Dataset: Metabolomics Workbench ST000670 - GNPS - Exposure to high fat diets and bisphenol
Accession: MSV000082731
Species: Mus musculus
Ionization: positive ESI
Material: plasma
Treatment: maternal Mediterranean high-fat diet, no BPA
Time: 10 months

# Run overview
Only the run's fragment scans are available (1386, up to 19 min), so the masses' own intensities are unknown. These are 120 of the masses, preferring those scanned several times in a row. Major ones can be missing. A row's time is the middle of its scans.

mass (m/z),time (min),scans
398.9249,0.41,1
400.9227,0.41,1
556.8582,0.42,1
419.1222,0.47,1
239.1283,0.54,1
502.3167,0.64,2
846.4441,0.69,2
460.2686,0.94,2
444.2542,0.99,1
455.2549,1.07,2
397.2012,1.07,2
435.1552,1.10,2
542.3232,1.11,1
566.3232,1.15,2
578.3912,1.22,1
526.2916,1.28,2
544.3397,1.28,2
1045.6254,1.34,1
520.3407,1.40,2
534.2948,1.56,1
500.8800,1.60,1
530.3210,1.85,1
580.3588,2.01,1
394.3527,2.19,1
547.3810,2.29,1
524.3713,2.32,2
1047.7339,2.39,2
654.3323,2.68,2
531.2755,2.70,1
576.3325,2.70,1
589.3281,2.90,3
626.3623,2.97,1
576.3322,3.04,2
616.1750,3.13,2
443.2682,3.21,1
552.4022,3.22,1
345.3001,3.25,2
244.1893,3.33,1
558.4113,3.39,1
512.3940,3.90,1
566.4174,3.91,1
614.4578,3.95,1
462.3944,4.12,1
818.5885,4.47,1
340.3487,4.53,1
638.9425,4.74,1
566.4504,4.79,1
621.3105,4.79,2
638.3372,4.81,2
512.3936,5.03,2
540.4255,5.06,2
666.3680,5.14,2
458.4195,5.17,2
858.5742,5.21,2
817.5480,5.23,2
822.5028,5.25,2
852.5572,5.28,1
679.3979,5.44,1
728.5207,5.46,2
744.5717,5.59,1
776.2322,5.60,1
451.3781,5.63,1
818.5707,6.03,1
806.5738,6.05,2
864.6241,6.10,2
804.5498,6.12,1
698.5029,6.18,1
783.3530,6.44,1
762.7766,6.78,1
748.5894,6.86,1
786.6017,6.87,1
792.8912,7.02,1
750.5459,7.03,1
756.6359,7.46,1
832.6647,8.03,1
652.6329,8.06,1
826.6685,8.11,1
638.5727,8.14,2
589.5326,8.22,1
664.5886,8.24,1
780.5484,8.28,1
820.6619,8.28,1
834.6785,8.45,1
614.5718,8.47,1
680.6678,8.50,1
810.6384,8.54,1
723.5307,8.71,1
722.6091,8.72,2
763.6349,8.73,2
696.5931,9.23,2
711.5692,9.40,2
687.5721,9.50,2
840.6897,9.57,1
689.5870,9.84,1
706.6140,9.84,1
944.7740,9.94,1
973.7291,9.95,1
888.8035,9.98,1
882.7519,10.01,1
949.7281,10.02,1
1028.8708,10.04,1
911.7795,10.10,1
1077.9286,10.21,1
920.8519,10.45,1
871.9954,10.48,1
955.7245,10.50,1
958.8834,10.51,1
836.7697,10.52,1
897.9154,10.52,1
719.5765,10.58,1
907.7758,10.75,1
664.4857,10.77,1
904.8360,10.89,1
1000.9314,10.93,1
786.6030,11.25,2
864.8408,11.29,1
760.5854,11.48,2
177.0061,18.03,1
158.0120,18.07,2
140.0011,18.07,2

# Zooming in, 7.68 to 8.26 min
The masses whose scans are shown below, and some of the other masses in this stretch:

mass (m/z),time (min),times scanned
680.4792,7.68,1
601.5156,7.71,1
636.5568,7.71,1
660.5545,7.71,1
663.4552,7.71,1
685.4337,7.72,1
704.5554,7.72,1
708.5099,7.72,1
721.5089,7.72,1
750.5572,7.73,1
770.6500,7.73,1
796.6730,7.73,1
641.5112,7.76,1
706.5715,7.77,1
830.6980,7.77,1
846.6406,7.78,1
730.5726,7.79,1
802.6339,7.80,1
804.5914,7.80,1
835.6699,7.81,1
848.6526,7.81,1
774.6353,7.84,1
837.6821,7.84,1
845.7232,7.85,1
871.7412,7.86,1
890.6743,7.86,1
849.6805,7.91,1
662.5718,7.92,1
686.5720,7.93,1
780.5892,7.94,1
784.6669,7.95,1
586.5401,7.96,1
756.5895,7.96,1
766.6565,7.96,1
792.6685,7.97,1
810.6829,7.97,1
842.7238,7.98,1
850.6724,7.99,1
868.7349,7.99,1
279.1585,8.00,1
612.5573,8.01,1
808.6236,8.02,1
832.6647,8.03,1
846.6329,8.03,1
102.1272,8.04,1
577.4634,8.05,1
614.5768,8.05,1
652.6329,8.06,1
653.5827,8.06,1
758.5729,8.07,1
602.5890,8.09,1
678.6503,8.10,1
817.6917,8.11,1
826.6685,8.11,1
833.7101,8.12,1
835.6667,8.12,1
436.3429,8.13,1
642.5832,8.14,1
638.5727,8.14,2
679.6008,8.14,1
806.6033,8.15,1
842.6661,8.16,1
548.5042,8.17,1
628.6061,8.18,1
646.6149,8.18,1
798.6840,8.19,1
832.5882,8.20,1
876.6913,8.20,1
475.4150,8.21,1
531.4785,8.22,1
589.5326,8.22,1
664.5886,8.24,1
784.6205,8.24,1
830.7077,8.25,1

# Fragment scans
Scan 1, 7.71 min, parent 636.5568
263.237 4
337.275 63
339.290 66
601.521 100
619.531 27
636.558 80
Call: [M+NH4]+ of DG 18:1_18:2, C39H70O5 (rule-based lipid annotation).
Peak formulas, by exact mass: 337.275: C21H37O3+ | 339.290: C21H39O3+ | 601.521: C39H69O4+ (loss of H2O + NH3) | 619.531: C39H71O5+ (loss of NH3) | 636.558: C39H74NO5+ precursor

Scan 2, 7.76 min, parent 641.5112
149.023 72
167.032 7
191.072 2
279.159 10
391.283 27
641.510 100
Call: Appears at about the same time as scan 1, and together they fit one molecule, C39H70O5, as [M+NH4]+ there and [M+Na]+ here. That would make the ion C39H70NaO5+.
Peak formulas, by exact mass: 149.023: C8H5O3+ | 167.032: C6H8NaO4+ | 641.510: C39H70NaO5+ precursor

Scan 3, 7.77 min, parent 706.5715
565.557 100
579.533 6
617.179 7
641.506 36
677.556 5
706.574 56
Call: Ion formula C39H81NO7P+; adduct and structure open. (p = 0.98). Likely class: Glycerophospholipids.
Peak formulas, by exact mass: 565.557: C37H73O3+ | 579.533: C37H71O4+ | 706.574: C39H81NO7P+ precursor

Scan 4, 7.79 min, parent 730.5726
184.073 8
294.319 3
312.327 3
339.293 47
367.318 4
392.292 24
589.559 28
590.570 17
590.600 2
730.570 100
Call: Ion formula C41H81NO7P+; adduct and structure open. (p = 1.00). Likely class: Glycerophospholipids.
Peak formulas, by exact mass: 184.073: C5H15NO4P+ | 312.327: C20H42NO+ | 589.559: C39H73O3+ | 730.570: C41H81NO7P+ precursor

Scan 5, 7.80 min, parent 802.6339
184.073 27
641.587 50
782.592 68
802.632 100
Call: Best ion formula, uncertain: C45H89NO8P+. (p = 0.78).
Peak formulas, by exact mass: 184.073: C5H15NO4P+ | 641.587: C43H77O3+ | 802.632: C45H89NO8P+ precursor

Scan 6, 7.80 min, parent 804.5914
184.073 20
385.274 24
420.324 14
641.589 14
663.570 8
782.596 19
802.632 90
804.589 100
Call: Ion formula C47H83NO7P+; adduct and structure open. A better scan would help confirm this.

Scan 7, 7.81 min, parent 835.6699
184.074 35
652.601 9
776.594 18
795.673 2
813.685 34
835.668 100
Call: Ion formula C47H93N2NaO6P+; adduct and structure open. (p = 0.96).
Peak formulas, by exact mass: 776.594: C44H84NNaO6P+ (loss of C3H9N) | 835.668: C47H93N2NaO6P+ precursor

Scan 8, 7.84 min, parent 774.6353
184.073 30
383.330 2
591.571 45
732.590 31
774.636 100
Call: Level 3: PC O-36:1 | C44H88NO7P | [M+H]+. Sum composition; the individual chains are not resolved.
Peak formulas, by exact mass: 184.073: C5H15NO4P+ | 591.571: C39H75O3+ | 732.590: C41H83NO7P+ (loss of C3H6) | 774.636: C44H89NO7P+ precursor

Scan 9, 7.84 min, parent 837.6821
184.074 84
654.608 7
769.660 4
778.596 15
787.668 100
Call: Likely formula C49H93N2O6P ([M+H]+, ion C49H94N2O6P+). (p = 0.72).
Peak formulas, by exact mass: 184.074: C5H15NO4P+ | 769.660: C45H90N2O5P+ (loss of C4H4O) | 787.668: C45H92N2O6P+ (loss of C4H2)

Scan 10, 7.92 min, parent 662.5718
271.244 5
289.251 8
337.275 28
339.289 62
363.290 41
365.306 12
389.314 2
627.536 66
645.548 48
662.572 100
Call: [M+NH4]+ of DG 38:4, C41H72O5 (rule-based lipid annotation).
Peak formulas, by exact mass: 271.244: C20H31+ | 289.251: C20H33O+ | 337.275: C21H37O3+ | 339.289: C21H39O3+ | 363.290: C23H39O3+ | 365.306: C23H41O3+ | 627.536: C41H71O4+ (loss of H2O + NH3) | 645.548: C41H73O5+ (loss of NH3) | 662.572: C41H76NO5+ precursor

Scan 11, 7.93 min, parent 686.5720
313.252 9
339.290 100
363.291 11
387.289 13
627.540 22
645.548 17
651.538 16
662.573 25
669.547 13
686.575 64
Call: Ion formula C43H76NO5+; adduct and structure open. (p = 1.00).
Peak formulas, by exact mass: 313.252: C22H33O+ | 339.290: C21H39O3+ | 363.291: C23H39O3+ | 387.289: C25H39O3+ | 627.540: C41H71O4+ (loss of C2H5NO) | 645.548: C41H73O5+ (loss of C2H3N) | 651.538: C43H71O4+ (loss of H2O + NH3) | 669.547: C43H73O5+ (loss of NH3) | 686.575: C43H76NO5+ precursor

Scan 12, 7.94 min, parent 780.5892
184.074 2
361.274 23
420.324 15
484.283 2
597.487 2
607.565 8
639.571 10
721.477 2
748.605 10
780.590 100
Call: Ion formula C45H83NO7P+; adduct and structure open. (p = 1.00). Likely class: Glycerophospholipids.
Peak formulas, by exact mass: 184.074: C5H15NO4P+ | 361.274: C23H37O3+ | 484.283: C25H43NO6P+ | 607.565: C39H75O4+ | 639.571: C43H75O3+ | 780.590: C45H83NO7P+ precursor

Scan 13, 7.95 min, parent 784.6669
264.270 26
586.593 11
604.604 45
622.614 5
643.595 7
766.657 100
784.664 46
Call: Likely formula C46H89NO8 ([M+H]+, ion C46H90NO8+). (p = 1.00). Likely class: Sphingolipids.
Peak formulas, by exact mass: 264.270: C18H34N+ | 586.593: C40H76NO+ | 604.604: C40H78NO2+ | 622.614: C40H80NO3+ | 766.657: C46H88NO7+ (loss of H2O) | 784.664: C46H90NO8+ precursor

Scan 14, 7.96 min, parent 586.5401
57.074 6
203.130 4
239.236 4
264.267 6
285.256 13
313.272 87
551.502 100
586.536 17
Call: Lipid: DG 16:0_16:0 (C35H68O5, [M+NH4]+). Branching and the place of the chain on the backbone are not determined.
Peak formulas, by exact mass: 264.267: C18H34N+ | 285.256: C21H33+ | 313.272: C19H37O3+ | 551.502: C35H67O4+ (loss of H2O + NH3) | 586.536: C35H72NO5+ precursor

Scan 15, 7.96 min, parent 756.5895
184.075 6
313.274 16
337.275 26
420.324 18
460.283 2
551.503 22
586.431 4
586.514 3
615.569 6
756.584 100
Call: Ion formula C43H83NO7P+; adduct and structure open. (p = 0.97).
Peak formulas, by exact mass: 313.274: C19H37O3+ | 337.275: C21H37O3+ | 420.324: C22H47NO4P+ | 460.283: C23H43NO6P+ | 551.503: C35H67O4+ | 615.569: C41H75O3+ | 756.584: C43H83NO7P+ precursor

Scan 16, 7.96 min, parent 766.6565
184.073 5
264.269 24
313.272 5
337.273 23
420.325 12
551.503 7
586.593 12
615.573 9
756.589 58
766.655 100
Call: Appears at about the same time as scan 13, and together they fit one molecule, C46H89NO8, as [M+H]+ there and [M+H-H2O]+ here. The ion is then C46H88NO7+.
Peak formulas, by exact mass: 264.269: C18H34N+ | 313.272: C19H37O3+ | 337.273: C21H37O3+ | 420.325: C29H42NO+ | 551.503: C35H67O4+ | 586.593: C40H76NO+ | 615.573: C41H75O3+ | 766.655: C46H88NO7+ precursor

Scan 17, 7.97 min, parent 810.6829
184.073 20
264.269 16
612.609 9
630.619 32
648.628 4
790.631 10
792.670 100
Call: A weak lead: HexCer 42:2;O2, C48H91NO8, [M+H]+. (p = 0.55).
Peak formulas, by exact mass: 264.269: C18H34N+ | 612.609: C42H78NO+ | 630.619: C42H80NO2+ | 648.628: C42H82NO3+ | 792.670: C48H90NO7+ (loss of H2O)

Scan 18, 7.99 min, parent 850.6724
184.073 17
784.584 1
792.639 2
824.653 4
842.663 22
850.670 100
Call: Level 3: PC O-42:5 | C50H92NO7P | [M+H]+. Sum composition; the individual chains are not resolved.
Peak formulas, by exact mass: 184.073: C5H15NO4P+ | 824.653: C48H91NO7P+ (loss of C2H2) | 850.670: C50H93NO7P+ precursor

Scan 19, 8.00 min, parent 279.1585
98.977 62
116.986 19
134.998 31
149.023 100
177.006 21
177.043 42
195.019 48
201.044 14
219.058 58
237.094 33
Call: Likely formula C16H22O4 ([M+H]+, ion C16H23O4+). Much of the strong signal is not assigned to this ion.

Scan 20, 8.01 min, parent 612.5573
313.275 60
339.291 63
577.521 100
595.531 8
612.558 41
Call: diacylglycerol; DG 16:0_18:1; C37H70O5; [M+NH4]+.
Peak formulas, by exact mass: 313.275: C19H37O3+ | 339.291: C21H39O3+ | 577.521: C37H69O4+ (loss of H2O + NH3) | 595.531: C37H71O5+ (loss of NH3) | 612.558: C37H74NO5+ precursor

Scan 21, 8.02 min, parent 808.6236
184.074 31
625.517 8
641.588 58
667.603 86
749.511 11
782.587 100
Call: Best ion formula, uncertain: C47H87NO7P+. A better scan would help confirm this. (p = 0.76).
Peak formulas, by exact mass: 184.074: C5H15NO4P+ | 641.588: C43H77O3+ | 667.603: C45H79O3+

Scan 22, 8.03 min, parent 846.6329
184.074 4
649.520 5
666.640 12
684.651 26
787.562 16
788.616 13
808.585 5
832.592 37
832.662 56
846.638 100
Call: Best ion formula, uncertain: C48H90NNaO7P+. A better scan would help confirm this.

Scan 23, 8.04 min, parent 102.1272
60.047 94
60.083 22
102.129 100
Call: Best ion formula, uncertain: C6H16N+.

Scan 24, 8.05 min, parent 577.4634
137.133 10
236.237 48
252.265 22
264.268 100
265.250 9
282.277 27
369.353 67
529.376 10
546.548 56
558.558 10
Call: Fragments with one fitting formula: 137.133 C10H17+. No confident formula. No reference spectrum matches.

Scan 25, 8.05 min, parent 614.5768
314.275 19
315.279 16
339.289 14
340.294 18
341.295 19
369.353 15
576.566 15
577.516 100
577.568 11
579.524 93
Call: Formula candidates: C37H76NO5+ 0.16. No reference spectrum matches.

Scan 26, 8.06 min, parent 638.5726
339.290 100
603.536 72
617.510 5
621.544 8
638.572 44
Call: [M+NH4]+ of DG 18:1_18:1, C39H72O5 (rule-based lipid annotation). Chain lengths come from the fragments; sn-positions and double-bond positions are open.
Peak formulas, by exact mass: 339.290: C21H39O3+ | 603.536: C39H71O4+ (loss of H2O + NH3) | 621.544: C39H73O5+ (loss of NH3) | 638.572: C39H76NO5+ precursor

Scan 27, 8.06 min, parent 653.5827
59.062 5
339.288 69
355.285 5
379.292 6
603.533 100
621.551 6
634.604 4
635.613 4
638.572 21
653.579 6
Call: Likely formula C39H73NO5 ([M+NH4]+, ion C39H77N2O5+).

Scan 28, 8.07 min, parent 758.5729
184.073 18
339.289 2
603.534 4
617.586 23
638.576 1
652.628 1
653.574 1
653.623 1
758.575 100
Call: Fragments are those of a phosphatidylcholine. Mass fits PC 34:2, C42H80NO8P, as [M+H]+. Sum composition; the individual chains are not resolved.
Peak formulas, by exact mass: 184.073: C5H15NO4P+ | 339.289: C21H39O3+ | 603.534: C39H71O4+ | 617.586: C41H77O3+ | 638.576: C39H76NO5+ | 758.575: C42H81NO8P+ precursor

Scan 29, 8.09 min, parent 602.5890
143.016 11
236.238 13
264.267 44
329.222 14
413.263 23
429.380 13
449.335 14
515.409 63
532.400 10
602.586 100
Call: Ion formula C40H76NO2+; adduct and structure open. A better scan would help confirm this.

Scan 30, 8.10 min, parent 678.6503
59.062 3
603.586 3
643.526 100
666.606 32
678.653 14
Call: Likely inorganic or metal-containing ion. (p = 0.80)

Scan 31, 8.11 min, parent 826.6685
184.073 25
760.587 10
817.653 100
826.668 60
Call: Best ion formula, uncertain: C48H93NO7P+. Much of the strong signal is not assigned to this ion.

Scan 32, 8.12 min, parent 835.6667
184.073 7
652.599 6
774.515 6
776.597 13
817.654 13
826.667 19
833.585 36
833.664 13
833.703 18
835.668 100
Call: Ion formula C47H93N2NaO6P+; adduct and structure open. A better scan would help confirm this.

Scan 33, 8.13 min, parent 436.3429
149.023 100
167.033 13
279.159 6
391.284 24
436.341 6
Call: Likely formula C26H42O4 ([M+NH4]+, ion C26H46NO4+). (p = 0.88). Likely class: Benzene and substituted derivatives. A better scan would help confirm this.
Peak formulas, by exact mass: 149.023: C8H5O3+ | 167.033: C8H7O4+ | 279.159: C16H23O4+ | 391.284: C24H39O4+ (loss of C2H7N) | 436.341: C26H46NO4+ precursor

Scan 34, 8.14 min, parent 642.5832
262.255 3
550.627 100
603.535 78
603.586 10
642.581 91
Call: Best ion formula, uncertain: C40H77NNaO3+. A better scan would help confirm this.

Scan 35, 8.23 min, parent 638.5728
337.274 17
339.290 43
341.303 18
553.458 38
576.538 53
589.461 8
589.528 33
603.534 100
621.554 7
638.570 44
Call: Ion formula C39H76NO5+; adduct and structure open. (p = 1.00). Likely class: Glycerolipids.
Peak formulas, by exact mass: 337.274: C21H37O3+ | 339.290: C21H39O3+ | 341.303: C21H41O3+ | 576.538: C37H70NO3+ (loss of C2H6O2) | 603.534: C39H71O4+ (loss of H2O + NH3) | 638.570: C39H76NO5+ precursor

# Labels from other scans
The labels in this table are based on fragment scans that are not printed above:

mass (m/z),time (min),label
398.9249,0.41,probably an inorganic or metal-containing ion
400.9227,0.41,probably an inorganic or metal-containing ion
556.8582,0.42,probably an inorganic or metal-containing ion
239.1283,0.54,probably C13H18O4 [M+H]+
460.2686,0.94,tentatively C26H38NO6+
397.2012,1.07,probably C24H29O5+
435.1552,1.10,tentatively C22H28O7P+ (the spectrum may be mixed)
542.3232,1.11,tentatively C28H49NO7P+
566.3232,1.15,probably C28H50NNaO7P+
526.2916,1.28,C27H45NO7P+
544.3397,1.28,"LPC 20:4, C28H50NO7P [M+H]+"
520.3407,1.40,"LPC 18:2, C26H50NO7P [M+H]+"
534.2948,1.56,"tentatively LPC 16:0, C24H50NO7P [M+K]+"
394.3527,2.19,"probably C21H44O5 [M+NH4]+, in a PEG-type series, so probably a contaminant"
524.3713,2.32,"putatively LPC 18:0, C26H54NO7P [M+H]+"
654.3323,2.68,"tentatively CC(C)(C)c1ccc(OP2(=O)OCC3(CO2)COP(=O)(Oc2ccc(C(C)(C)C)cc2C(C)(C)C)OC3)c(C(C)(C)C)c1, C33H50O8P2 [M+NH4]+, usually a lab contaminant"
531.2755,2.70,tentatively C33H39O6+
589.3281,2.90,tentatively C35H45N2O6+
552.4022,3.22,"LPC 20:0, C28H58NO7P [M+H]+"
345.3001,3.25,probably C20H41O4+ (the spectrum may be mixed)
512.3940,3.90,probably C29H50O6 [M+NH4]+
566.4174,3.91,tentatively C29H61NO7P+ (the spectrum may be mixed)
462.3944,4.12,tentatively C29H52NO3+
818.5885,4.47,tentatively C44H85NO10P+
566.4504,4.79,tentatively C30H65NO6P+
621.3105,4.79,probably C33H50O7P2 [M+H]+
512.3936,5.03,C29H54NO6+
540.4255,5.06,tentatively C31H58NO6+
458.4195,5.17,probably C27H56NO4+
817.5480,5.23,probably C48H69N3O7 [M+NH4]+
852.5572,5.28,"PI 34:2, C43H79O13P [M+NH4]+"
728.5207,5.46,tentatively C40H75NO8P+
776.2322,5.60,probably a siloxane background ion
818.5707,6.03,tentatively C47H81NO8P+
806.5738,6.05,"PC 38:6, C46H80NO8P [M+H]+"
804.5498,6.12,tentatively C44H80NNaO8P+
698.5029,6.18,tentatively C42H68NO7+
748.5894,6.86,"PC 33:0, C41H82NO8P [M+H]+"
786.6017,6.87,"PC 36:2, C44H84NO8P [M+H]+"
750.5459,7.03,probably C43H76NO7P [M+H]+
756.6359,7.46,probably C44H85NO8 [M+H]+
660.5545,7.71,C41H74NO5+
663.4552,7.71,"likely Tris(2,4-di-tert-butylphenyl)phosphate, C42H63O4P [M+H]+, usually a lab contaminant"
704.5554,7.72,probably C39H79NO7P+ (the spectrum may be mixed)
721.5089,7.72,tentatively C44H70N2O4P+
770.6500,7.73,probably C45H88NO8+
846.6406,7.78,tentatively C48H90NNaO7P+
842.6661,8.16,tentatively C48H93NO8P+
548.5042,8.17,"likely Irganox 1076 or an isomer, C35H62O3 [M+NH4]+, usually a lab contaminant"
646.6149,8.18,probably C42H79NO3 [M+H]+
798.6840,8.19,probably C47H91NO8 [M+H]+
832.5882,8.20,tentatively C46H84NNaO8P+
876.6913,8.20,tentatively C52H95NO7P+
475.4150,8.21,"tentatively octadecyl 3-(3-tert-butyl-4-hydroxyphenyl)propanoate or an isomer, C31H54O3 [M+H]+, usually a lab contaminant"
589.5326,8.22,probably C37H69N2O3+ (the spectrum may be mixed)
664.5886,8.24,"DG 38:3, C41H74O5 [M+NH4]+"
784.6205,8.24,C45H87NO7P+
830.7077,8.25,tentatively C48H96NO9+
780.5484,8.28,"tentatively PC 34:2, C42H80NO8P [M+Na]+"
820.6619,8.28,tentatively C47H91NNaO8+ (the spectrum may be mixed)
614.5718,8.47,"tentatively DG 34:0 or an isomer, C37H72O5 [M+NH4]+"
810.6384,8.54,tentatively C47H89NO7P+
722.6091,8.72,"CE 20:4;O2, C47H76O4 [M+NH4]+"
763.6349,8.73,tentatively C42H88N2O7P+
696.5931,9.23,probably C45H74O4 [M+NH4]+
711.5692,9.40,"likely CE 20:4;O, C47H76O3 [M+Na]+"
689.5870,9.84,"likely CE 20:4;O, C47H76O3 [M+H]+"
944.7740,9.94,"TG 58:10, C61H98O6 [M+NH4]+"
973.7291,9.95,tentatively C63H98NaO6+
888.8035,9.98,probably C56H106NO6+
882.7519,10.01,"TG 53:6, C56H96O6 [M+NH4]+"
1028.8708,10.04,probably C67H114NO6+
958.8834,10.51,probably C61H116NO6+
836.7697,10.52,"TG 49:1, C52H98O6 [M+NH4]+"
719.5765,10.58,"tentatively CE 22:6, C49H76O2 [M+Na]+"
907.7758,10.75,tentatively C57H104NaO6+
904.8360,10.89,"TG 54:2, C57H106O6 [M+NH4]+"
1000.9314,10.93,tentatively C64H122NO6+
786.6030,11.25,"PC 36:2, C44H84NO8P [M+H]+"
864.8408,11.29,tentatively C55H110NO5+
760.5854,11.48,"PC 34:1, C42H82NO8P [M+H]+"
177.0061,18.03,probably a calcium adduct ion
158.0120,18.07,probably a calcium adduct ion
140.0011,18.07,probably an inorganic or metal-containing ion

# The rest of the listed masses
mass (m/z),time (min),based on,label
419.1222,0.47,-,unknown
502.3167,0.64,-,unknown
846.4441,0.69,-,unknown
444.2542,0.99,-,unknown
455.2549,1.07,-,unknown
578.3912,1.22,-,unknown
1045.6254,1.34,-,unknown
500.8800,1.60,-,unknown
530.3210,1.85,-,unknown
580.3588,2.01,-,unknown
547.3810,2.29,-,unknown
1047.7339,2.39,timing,probably [2M+H]+ of the molecule that gives 524.3713 (putatively LPC 18:0)
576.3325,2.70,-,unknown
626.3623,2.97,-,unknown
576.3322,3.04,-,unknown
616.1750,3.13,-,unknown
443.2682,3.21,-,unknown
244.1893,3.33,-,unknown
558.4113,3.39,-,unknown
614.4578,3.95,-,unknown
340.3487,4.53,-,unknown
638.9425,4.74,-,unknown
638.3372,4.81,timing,probably [M+NH4]+ of the molecule that gives 621.3105 (C33H50O7P2)
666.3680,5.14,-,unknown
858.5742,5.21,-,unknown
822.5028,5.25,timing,probably [M+Na]+ of the molecule that gives 817.5480 (C48H69N3O7)
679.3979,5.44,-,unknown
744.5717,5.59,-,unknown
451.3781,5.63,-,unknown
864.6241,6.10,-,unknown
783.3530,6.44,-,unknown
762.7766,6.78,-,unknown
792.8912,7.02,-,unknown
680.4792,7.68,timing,"probably [M+NH4]+ of the molecule that gives 663.4552 (likely Tris(2,4-di-tert-butylphenyl)phosphate), usually a lab contaminant"
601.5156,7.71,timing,probably [M+H-H2O]+ of the molecule that gives 636.5568 (DG 18:1_18:2)
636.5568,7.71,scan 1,"DG 18:1_18:2, C39H70O5 [M+NH4]+"
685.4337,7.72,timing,"probably [M+Na]+ of the molecule that gives 663.4552 (likely Tris(2,4-di-tert-butylphenyl)phosphate), usually a lab contaminant"
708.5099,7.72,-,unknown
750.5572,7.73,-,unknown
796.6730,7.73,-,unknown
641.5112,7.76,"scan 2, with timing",probably [M+Na]+ of the molecule that gives 636.5568 (DG 18:1_18:2)
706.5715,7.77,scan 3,C39H81NO7P+
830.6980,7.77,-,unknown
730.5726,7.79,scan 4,C41H81NO7P+
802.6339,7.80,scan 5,tentatively C45H89NO8P+
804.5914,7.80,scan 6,probably C47H83NO7P+
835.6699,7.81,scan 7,C47H93N2NaO6P+
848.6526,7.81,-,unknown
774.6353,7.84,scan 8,"PC O-36:1, C44H88NO7P [M+H]+"
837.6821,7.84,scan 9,probably C49H93N2O6P [M+H]+
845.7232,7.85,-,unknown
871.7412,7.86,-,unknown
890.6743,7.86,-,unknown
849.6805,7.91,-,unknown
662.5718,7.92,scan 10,"DG 38:4, C41H72O5 [M+NH4]+"
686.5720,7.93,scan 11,C43H76NO5+
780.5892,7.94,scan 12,C45H83NO7P+
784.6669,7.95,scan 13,probably C46H89NO8 [M+H]+
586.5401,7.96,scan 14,"DG 16:0_16:0, C35H68O5 [M+NH4]+"
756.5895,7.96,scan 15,C43H83NO7P+
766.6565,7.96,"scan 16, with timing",probably [M+H-H2O]+ of the molecule that gives 784.6669 (C46H89NO8)
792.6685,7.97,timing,probably [M+H-H2O]+ of the molecule that gives 810.6829 (tentatively HexCer 42:2;O2)
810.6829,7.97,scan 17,"tentatively HexCer 42:2;O2, C48H91NO8 [M+H]+"
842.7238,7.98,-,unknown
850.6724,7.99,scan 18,"PC O-42:5, C50H92NO7P [M+H]+"
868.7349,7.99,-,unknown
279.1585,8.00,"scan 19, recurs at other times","probably C16H22O4 [M+H]+ (the spectrum may be mixed) (perhaps background, or a peak's tail)"
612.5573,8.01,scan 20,"DG 16:0_18:1, C37H70O5 [M+NH4]+"
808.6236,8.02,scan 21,tentatively C47H87NO7P+
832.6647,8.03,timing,probably [M+Na]+ of the molecule that gives 810.6829 (tentatively HexCer 42:2;O2)
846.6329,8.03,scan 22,tentatively C48H90NNaO7P+
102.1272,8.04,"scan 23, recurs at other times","tentatively C6H16N+ (perhaps background, or a peak's tail)"
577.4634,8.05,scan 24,unknown
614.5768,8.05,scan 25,unknown
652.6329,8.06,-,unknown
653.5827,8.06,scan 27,probably C39H73NO5 [M+NH4]+
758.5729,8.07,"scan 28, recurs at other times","PC 34:2, C42H80NO8P [M+H]+ (perhaps background, or a peak's tail)"
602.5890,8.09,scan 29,probably C40H76NO2+
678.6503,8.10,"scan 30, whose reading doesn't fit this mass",unknown
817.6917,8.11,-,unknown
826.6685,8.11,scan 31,tentatively C48H93NO7P+ (the spectrum may be mixed)
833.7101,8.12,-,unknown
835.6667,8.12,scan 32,probably C47H93N2NaO6P+
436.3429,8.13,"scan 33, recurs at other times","probably C26H42O4 [M+NH4]+ (perhaps background, or a peak's tail)"
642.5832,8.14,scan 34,tentatively C40H77NNaO3+
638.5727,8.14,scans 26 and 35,"DG 18:1_18:1, C39H72O5 [M+NH4]+"
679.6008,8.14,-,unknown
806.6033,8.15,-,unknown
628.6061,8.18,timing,probably [M+H-H2O]+ of the molecule that gives 646.6149 (C42H79NO3)
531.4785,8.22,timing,"probably [M+H]+ of the molecule that gives 548.5042 (likely Irganox 1076 or an isomer), usually a lab contaminant"
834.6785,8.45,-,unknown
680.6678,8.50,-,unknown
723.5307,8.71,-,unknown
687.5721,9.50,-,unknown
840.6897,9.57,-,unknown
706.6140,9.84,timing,probably [M+NH4]+ of the molecule that gives 689.5870 (likely CE 20:4;O)
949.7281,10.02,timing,probably [M+Na]+ of the molecule that gives 944.7740 (TG 58:10)
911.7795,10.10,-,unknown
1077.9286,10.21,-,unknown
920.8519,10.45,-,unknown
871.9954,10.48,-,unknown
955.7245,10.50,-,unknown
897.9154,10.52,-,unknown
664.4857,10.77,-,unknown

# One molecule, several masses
- At 2.32 min, 2 masses probably come from one molecule, putatively LPC 18:0 (C26H54NO7P): 524.3713 [M+H]+ and 1047.7339 [2M+H]+.
- At 4.79 min, 2 masses probably come from one molecule, C33H50O7P2: 621.3105 [M+H]+ and 638.3372 [M+NH4]+.
- At 5.23 min, 2 masses probably come from one molecule, C48H69N3O7: 817.5480 [M+NH4]+ and 822.5028 [M+Na]+.
- At 7.71 min, 3 masses probably come from one molecule, DG 18:1_18:2 (C39H70O5): 636.5568 [M+NH4]+, 641.5112 [M+Na]+ and 601.5156 [M+H-H2O]+.
- At 7.71 min, 3 masses probably come from one molecule, likely Tris(2,4-di-tert-butylphenyl)phosphate (C42H63O4P), usually a lab contaminant: 663.4552 [M+H]+, 685.4337 [M+Na]+ and 680.4792 [M+NH4]+.
- At 7.95 min, 2 masses probably come from one molecule, C46H89NO8: 784.6669 [M+H]+ and 766.6565 [M+H-H2O]+.
- At 7.97 min, 3 masses probably come from one molecule, tentatively HexCer 42:2;O2 (C48H91NO8): 810.6829 [M+H]+, 832.6647 [M+Na]+ and 792.6685 [M+H-H2O]+.
- At 8.17 min, 2 masses probably come from one molecule, likely Irganox 1076 or an isomer (C35H62O3), usually a lab contaminant: 548.5042 [M+NH4]+ and 531.4785 [M+H]+.
- At 8.18 min, 2 masses probably come from one molecule, C42H79NO3: 646.6149 [M+H]+ and 628.6061 [M+H-H2O]+.
- At 9.84 min, 2 masses probably come from one molecule, likely CE 20:4;O (C47H76O3): 689.5870 [M+H]+ and 706.6140 [M+NH4]+.
- At 9.94 min, 2 masses probably come from one molecule, TG 58:10 (C61H98O6): 944.7740 [M+NH4]+ and 949.7281 [M+Na]+.